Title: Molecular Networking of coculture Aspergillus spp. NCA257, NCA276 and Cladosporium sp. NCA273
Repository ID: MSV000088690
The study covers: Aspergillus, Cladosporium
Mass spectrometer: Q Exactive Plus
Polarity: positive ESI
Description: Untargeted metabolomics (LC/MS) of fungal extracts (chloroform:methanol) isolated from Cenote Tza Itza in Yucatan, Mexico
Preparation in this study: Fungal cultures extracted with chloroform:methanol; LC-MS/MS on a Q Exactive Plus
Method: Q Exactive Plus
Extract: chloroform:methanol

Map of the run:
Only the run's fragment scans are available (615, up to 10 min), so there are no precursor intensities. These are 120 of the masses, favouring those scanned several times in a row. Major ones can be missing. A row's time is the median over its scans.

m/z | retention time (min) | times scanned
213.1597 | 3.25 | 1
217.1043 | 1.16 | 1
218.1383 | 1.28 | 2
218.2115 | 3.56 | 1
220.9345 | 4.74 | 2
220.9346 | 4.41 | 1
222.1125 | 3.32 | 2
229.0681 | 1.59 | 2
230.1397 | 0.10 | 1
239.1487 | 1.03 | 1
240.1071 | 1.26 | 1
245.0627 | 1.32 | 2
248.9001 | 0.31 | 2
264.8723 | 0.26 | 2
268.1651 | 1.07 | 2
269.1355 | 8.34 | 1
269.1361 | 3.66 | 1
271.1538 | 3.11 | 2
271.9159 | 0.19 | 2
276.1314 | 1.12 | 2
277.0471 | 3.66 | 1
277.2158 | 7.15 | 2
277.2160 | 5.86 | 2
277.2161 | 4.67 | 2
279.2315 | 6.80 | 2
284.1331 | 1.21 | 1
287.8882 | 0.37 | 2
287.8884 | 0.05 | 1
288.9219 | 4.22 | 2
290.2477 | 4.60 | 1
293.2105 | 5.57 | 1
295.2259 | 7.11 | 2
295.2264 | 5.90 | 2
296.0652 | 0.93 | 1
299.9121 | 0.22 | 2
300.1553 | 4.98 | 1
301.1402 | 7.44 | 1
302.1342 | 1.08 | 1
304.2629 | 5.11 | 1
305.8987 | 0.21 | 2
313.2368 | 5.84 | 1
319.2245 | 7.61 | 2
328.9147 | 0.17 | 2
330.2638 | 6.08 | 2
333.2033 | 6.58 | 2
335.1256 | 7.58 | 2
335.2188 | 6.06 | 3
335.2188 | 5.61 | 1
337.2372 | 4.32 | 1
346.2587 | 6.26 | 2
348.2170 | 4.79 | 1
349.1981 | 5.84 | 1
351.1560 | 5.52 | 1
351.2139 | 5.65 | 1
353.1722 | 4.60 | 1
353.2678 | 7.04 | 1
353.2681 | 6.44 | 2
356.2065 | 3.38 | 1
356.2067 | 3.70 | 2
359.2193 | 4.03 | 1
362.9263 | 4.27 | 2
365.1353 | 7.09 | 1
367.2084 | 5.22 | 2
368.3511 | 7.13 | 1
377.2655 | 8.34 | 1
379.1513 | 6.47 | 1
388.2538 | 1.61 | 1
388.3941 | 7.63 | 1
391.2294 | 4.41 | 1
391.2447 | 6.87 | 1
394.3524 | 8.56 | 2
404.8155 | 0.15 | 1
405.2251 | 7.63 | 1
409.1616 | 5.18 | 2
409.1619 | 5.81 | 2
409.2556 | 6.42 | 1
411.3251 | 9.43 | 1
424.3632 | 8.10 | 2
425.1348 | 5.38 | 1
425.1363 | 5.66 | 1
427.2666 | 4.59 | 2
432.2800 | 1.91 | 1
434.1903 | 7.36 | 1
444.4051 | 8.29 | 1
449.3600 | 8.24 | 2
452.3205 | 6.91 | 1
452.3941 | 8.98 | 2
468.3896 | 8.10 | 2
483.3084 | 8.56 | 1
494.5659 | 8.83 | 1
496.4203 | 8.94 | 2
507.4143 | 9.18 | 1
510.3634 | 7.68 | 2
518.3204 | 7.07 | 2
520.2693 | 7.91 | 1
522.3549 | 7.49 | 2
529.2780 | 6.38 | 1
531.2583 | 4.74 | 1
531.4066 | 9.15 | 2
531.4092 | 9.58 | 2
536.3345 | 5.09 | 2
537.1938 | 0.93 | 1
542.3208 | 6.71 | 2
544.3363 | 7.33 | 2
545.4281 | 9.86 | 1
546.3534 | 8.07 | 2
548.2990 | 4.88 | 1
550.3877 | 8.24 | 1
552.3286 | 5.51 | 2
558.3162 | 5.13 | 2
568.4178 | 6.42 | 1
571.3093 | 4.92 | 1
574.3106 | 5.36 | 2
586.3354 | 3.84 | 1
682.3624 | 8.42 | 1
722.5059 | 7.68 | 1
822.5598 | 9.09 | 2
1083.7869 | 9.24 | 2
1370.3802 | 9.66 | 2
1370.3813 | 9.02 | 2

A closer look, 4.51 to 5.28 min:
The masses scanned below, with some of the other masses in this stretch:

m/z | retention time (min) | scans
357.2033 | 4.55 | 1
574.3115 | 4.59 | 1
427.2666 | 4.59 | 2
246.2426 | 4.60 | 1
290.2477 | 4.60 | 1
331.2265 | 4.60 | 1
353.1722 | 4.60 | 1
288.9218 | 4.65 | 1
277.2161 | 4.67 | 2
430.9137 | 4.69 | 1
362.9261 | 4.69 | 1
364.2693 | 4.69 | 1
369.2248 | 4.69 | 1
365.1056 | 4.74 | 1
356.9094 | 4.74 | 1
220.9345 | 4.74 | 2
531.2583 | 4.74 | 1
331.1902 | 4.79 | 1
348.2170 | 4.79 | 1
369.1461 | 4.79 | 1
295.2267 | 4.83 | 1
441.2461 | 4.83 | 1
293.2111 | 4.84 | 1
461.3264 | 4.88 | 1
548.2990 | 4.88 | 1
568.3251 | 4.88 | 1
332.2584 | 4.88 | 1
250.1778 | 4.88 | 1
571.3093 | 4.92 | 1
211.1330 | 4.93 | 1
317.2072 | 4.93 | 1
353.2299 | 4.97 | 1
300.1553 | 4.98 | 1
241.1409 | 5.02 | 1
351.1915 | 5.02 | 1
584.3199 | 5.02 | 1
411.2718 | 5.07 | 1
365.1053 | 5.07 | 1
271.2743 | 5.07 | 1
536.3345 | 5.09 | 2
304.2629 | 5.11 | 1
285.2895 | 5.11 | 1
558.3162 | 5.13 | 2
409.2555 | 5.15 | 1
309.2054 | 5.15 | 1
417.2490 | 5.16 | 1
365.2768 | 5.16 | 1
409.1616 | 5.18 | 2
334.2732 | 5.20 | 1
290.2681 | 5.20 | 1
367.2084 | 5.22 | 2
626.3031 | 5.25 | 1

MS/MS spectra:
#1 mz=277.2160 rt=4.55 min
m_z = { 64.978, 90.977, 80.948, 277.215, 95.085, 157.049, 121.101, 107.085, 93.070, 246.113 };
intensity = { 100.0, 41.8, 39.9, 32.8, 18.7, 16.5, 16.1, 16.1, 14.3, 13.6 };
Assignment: Composition C18H29O2+; not identified further. Much of the strong signal is not assigned to this ion.

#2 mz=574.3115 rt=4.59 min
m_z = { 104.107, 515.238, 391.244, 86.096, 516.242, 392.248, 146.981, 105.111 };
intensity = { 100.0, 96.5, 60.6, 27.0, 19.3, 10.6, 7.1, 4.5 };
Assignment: Tentatively the lipid LPC 18:2;O2 (C26H50NO9P, [M+Na]+). (p = 0.78).
Peak formulas, by exact mass:
515.238: C23H41NaO9P+ loss of C3H9N
391.244: C21H36NaO5+
146.981: C2H5NaO4P+
104.107: C5H14NO+
86.096: C5H12N+

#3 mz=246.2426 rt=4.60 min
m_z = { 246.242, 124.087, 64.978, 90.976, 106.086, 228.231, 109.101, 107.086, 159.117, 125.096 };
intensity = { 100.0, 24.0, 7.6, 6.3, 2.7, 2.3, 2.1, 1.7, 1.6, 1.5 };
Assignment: Ion formula probably C14H32NO2+.

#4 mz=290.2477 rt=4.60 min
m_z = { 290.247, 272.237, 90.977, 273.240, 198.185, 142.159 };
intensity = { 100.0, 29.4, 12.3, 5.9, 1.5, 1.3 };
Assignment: Composition C19H32NO+; not identified further. (p = 0.98).
Peak formulas, by exact mass:
290.247: C19H32NO+ precursor
272.237: C19H30N+ loss of H2O
198.185: C12H24NO+ loss of C7H8
142.159: C9H20N+

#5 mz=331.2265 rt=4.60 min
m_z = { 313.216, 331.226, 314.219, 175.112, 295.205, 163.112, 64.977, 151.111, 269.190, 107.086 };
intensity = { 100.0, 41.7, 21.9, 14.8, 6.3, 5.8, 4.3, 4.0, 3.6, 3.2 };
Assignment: C21H31O3+; most likely C21H30O3 as [M+H]+. No structure assigned. (p = 0.82). Class: Steroids and steroid derivatives.
Peak formulas, by exact mass:
331.226: C21H31O3+ precursor
313.216: C21H29O2+ loss of H2O
295.205: C21H27O+ loss of 2 H2O
175.112: C12H15O+
163.112: C11H15O+
151.111: C10H15O+
Structure candidates for C21H30O3 [M+H]+, most likely first:
7-Ketopregnenolone, CC(=O)C1CCC2C3C(=O)C=C4CC(O)CCC4(C)C3CCC12C, p=0.06
3alpha-hydroxy-7-ene-6,20-dione, CC(=O)C1CCC2C3=CC(=O)C4CC(O)CCC4(C)C3CCC12C, p=0.04
CC(=O)C1CCC2C3=CC=C4CC(O)(O)CCC4(C)C3CCC12C, p=0.03
none of these, p=0.87

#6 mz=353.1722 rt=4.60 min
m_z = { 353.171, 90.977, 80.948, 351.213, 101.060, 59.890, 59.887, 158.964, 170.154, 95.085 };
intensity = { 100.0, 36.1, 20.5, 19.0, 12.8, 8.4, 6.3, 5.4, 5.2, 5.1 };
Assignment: Small ions: 101.060 C5H9O2+, 95.085 C7H11+.

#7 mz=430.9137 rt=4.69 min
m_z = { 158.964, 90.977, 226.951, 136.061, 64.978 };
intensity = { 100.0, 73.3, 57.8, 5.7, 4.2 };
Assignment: Reads as salt cluster ion. (p = 0.84)

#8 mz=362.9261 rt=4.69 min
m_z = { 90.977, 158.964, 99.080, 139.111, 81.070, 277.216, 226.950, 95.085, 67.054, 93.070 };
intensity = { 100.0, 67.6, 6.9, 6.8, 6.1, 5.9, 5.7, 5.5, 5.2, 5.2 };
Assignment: Small ions: 95.085 C7H11+, 93.070 C7H9+, 81.070 C6H9+, 67.054 C5H7+.

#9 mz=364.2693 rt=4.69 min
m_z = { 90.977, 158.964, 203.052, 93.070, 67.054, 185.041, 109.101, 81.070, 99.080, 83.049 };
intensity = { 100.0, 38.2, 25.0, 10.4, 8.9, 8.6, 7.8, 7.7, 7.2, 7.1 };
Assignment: Ion formula probably C18H38NO6+. This spectrum alone may not be enough to confirm it. Much of the strong signal is not assigned to this ion.

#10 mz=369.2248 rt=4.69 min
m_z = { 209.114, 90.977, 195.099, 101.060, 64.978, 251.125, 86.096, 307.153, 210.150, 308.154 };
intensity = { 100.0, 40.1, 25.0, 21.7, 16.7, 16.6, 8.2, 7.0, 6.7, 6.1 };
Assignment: Small ions: 101.060 C5H9O2+, 86.096 C5H12N+.

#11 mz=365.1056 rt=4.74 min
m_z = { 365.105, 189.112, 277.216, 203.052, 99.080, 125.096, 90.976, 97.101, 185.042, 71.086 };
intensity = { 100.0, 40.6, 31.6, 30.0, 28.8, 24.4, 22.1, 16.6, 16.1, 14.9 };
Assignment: Mass differences fit C6H10O5 to 203.052, C6H12O6 to 185.042. Small ions: 125.096 C8H13O+, 99.080 C6H11O+, 97.101 C7H13+, 71.086 C5H11+.

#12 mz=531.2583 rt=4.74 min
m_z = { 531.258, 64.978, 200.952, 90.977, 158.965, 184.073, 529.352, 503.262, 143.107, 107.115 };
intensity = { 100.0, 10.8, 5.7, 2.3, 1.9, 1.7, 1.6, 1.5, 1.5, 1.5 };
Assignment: Mass differences fit CO to 503.262. Small ions: 143.107 C8H15O2+.

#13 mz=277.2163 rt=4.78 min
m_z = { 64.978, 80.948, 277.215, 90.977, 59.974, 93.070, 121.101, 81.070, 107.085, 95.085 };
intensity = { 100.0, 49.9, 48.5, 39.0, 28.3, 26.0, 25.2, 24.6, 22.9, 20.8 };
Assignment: Composition C18H29O2+; not identified further.

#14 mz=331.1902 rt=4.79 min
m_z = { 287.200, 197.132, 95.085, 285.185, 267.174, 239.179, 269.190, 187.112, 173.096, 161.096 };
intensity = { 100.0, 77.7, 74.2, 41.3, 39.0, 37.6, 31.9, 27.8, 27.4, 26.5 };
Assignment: Composition C20H27O4+; not identified further. (p = 0.99).
Peak formulas, by exact mass:
287.200: C19H27O2+ loss of CO2
285.185: C19H25O2+ loss of CH2O2
269.190: C19H25O+ loss of CH2O3
267.174: C19H23O+ loss of CH2O2 + H2O
239.179: C18H23+ loss of C2H4O4
197.132: C15H17+
187.112: C13H15O+
173.096: C12H13O+
161.096: C11H13O+
95.085: C7H11+

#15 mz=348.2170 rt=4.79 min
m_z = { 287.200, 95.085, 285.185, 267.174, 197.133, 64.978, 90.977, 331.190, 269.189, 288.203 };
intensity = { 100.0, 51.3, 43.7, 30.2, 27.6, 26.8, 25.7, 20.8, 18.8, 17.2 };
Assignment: C20H30NO4+; most likely C20H26O4 as [M+NH4]+. No structure assigned. (p = 0.97).
Peak formulas, by exact mass:
331.190: C20H27O4+ loss of NH3
287.200: C19H27O2+ loss of CH3NO2
285.185: C19H25O2+ loss of CH5NO2
269.189: C19H25O+ loss of CH5NO3
267.174: C19H23O+
197.133: C15H17+
95.085: C7H11+

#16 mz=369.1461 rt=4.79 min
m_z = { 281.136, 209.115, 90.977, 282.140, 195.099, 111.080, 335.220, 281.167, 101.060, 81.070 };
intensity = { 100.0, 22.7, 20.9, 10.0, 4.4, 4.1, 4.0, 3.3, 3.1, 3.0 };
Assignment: Elutes with scan 15, and together they fit one molecule, C20H26O4, as [M+NH4]+ there and [M+K]+ here. The ion is then C20H26KO4+.

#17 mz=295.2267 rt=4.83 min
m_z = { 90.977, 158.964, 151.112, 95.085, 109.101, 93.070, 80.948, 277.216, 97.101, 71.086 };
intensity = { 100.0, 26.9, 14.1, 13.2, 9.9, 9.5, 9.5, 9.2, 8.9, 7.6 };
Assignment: C18H31O3+; most likely C18H30O3 as [M+H]+. No structure assigned. Much of the strong signal is not assigned to this ion.

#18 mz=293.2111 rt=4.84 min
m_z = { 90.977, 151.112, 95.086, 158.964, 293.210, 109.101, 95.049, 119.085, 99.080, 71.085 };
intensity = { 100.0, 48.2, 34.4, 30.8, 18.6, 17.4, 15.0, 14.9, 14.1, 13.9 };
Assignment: Composition C18H29O3+; not identified further. (p = 1.00).
Peak formulas, by exact mass:
293.210: C18H29O3+ precursor
151.112: C10H15O+
119.085: C9H11+
109.101: C8H13+
99.080: C6H11O+
95.086: C7H11+
95.049: C6H7O+
71.085: C5H11+

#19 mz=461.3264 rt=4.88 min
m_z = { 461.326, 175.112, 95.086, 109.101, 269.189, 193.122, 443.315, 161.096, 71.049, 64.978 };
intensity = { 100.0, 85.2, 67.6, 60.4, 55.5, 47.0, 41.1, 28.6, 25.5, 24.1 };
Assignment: Ion formula probably C28H45O5+. (p = 0.80).
Peak formulas, by exact mass:
461.326: C28H45O5+ precursor
443.315: C28H43O4+ loss of H2O
269.189: C19H25O+
193.122: C12H17O2+
175.112: C12H15O+
161.096: C11H13O+
109.101: C8H13+
95.086: C7H11+
71.049: C4H7O+

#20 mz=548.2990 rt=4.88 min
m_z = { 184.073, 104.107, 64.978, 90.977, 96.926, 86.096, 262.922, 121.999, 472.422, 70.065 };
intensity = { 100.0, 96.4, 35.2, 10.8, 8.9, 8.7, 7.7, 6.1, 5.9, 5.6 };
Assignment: Small ions: 104.107 C5H14NO+, 86.096 C5H12N+, 70.065 C4H8N+.

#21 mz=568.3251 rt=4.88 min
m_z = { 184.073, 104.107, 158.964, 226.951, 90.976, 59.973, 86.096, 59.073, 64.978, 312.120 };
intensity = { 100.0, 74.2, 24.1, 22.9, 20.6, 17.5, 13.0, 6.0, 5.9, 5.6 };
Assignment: Small ions: 104.107 C5H14NO+, 86.096 C5H12N+.

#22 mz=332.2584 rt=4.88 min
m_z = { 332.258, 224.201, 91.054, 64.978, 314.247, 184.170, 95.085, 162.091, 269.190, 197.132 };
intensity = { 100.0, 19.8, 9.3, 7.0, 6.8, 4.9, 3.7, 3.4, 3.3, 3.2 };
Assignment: Composition C21H34NO2+; not identified further. (p = 0.95).
Peak formulas, by exact mass:
332.258: C21H34NO2+ precursor
314.247: C21H32NO+ loss of H2O
269.190: C19H25O+
224.201: C14H26NO+
184.170: C11H22NO+
162.091: C10H12NO+
95.085: C7H11+
91.054: C7H7+

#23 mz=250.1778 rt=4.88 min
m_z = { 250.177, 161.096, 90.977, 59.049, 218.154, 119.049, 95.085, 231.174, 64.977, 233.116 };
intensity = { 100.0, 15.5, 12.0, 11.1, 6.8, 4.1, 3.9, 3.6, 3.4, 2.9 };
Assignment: Small ions: 95.085 C7H11+, 59.049 C3H7O+.

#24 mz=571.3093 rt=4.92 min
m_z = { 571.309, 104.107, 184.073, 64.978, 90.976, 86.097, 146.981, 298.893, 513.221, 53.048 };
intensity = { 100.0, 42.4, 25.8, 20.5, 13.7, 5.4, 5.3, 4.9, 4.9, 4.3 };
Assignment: Small ions: 104.107 C5H14NO+, 86.097 C5H12N+.

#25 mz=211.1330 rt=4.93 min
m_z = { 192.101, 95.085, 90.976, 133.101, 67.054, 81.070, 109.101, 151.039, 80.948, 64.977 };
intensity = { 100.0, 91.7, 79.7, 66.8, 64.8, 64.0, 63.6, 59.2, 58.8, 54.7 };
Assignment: Small ions: 133.101 C10H13+, 109.101 C8H13+, 95.085 C7H11+, 81.070 C6H9+, 67.054 C5H7+.

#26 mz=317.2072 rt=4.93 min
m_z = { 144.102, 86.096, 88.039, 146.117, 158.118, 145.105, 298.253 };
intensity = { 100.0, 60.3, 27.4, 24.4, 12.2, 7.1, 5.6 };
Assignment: C15H29N2O5+; most likely C15H28N2O5 as [M+H]+. No structure assigned. (p = 0.90). Class: Carboxylic acids and derivatives.
Peak formulas, by exact mass:
158.118: C8H16NO2+
146.117: C7H16NO2+
144.102: C7H14NO2+
88.039: C3H6NO2+
86.096: C5H12N+

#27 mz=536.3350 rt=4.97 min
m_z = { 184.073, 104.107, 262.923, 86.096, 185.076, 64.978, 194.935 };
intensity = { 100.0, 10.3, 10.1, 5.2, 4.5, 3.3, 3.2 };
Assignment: Likely the lipid PC 18:1 (C26H50NO8P, [M+H]+). (p = 0.87).
Peak formulas, by exact mass:
184.073: C5H15NO4P+
104.107: C5H14NO+
86.096: C5H12N+

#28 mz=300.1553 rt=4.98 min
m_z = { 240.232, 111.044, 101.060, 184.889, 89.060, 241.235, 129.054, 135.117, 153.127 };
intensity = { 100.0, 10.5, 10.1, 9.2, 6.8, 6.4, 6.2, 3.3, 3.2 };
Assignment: Small ions: 111.044 C6H7O2+, 101.060 C5H9O2+, 89.060 C4H9O2+.

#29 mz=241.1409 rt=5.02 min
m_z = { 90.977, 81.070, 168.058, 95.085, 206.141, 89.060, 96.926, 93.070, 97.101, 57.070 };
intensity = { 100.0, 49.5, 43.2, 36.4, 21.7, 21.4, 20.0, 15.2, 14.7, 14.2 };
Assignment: Small ions: 97.101 C7H13+, 89.060 C4H9O2+, 57.070 C4H9+.

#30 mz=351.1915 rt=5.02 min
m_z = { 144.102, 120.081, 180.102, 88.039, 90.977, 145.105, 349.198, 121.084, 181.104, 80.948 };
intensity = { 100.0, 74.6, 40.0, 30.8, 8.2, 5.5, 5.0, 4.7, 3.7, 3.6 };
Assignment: C18H27N2O5+; most likely C18H26N2O5 as [M+H]+. No structure assigned. (p = 1.00). Class: Carboxylic acids and derivatives.
Peak formulas, by exact mass:
180.102: C10H14NO2+
144.102: C7H14NO2+
120.081: C8H10N+
88.039: C3H6NO2+

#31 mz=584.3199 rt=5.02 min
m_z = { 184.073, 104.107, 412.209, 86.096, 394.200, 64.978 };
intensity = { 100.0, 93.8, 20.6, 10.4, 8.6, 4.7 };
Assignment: Small ions: 104.107 C5H14NO+, 86.096 C5H12N+. Ranked ion formulas (unconfirmed): C33H46NO8+ 0.40; C26H51NO11P+ 0.28.

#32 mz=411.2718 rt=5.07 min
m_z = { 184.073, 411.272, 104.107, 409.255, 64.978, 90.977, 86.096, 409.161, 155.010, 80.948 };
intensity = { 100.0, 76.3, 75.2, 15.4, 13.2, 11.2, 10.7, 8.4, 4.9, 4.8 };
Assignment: Small ions: 104.107 C5H14NO+, 86.096 C5H12N+.

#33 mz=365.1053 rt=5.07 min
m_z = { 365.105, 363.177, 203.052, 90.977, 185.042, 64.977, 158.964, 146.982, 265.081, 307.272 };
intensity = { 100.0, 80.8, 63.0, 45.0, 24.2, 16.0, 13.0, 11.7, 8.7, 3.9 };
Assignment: Ion formula probably C12H22NaO11+.

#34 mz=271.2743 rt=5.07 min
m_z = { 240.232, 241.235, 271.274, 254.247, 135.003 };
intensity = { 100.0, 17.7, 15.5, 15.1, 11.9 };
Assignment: Mass differences fit NH3 to 254.247, CH5N to 240.232. Ranked ion formulas (unconfirmed): C16H35N2O+ 0.92. Top candidate: [M+H]+ of C16H34N2O. If C16H35N2O+: assigned product ions: 254.247 C16H32NO+, 240.232 C15H30NO+.

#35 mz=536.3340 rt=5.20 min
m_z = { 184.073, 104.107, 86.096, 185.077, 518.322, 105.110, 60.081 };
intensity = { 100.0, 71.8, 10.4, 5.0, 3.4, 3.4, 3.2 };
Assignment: Tentatively the lipid LPC 18:2;O (C26H50NO8P, [M+H]+). (p = 0.95).
Peak formulas, by exact mass:
184.073: C5H15NO4P+
104.107: C5H14NO+
86.096: C5H12N+

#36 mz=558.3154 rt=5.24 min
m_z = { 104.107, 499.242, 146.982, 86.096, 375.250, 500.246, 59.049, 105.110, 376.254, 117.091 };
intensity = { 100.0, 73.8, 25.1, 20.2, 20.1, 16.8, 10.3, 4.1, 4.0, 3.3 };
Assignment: This mass peaks at the same time as that of scan 27, and the two masses fit one molecule, C26H50NO8P, as [M+H]+ there and [M+Na]+ here. [M+Na]+ of PC 18:1, C26H50NO8P. (p = 0.93).
Peak formulas, by exact mass:
499.242: C23H41NaO8P+ loss of C3H9N
375.250: C21H36NaO4+
146.982: C2H5NaO4P+
104.107: C5H14NO+
86.096: C5H12N+
59.049: C3H7O+

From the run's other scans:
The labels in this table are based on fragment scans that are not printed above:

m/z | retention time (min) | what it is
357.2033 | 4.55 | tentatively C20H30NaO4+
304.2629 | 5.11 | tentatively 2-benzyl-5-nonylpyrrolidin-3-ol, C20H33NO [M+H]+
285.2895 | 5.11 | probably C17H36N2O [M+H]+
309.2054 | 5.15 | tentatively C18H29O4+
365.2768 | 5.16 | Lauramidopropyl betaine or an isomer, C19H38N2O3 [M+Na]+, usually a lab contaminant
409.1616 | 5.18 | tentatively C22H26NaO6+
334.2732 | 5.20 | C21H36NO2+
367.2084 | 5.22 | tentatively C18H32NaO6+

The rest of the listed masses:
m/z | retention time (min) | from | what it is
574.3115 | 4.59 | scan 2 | tentatively LPC 18:2;O2, C26H50NO9P [M+Na]+
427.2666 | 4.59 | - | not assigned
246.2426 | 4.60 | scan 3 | tentatively C14H32NO2+
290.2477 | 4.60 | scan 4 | C19H32NO+
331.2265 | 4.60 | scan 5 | probably C21H30O3 [M+H]+
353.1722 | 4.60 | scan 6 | not assigned
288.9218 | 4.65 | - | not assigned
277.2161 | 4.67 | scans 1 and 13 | probably C18H29O2+ (the spectrum may be mixed)
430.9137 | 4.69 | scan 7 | probably a salt cluster ion
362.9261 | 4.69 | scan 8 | not assigned
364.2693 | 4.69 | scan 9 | tentatively C18H38NO6+ (the spectrum may be mixed)
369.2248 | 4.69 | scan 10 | not assigned
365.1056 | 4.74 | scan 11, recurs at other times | not assigned (perhaps background, or a peak's tail)
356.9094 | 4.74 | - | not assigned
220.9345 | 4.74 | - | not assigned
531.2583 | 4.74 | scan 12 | not assigned
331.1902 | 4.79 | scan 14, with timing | probably [M+H]+ of the molecule that gives 348.2170 (C20H26O4)
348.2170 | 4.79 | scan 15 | probably C20H26O4 [M+NH4]+
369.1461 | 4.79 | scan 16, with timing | probably [M+K]+ of the molecule that gives 348.2170 (C20H26O4)
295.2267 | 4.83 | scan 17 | probably C18H30O3 [M+H]+ (the spectrum may be mixed)
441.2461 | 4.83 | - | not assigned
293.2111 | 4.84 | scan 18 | C18H29O3+
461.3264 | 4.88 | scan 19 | tentatively C28H45O5+
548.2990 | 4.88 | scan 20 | not assigned
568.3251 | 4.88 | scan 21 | not assigned
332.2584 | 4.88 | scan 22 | C21H34NO2+
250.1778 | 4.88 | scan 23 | not assigned
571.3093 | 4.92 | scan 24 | not assigned
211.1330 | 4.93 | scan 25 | not assigned
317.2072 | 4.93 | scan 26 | probably C15H28N2O5 [M+H]+
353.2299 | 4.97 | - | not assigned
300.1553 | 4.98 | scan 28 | not assigned
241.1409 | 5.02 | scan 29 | not assigned
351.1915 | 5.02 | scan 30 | probably C18H26N2O5 [M+H]+
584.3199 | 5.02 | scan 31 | not assigned
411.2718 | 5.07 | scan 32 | not assigned
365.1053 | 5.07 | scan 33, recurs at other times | tentatively C12H22NaO11+ (perhaps background, or a peak's tail)
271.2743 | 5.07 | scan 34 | not assigned
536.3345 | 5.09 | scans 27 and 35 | likely PC 18:1, C26H50NO8P [M+H]+
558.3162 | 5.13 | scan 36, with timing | probably [M+Na]+ of the molecule that gives 536.3345 (likely PC 18:1)
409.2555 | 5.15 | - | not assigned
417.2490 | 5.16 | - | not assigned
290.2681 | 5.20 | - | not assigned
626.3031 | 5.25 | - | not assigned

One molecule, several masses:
- At 4.79 min, 3 masses probably come from one molecule, C20H26O4: 348.2170 [M+NH4]+, 331.1902 [M+H]+ and 369.1461 [M+K]+.
- At 5.09 min, 2 masses probably come from one molecule, likely PC 18:1 (C26H50NO8P): 536.3345 [M+H]+ and 558.3162 [M+Na]+.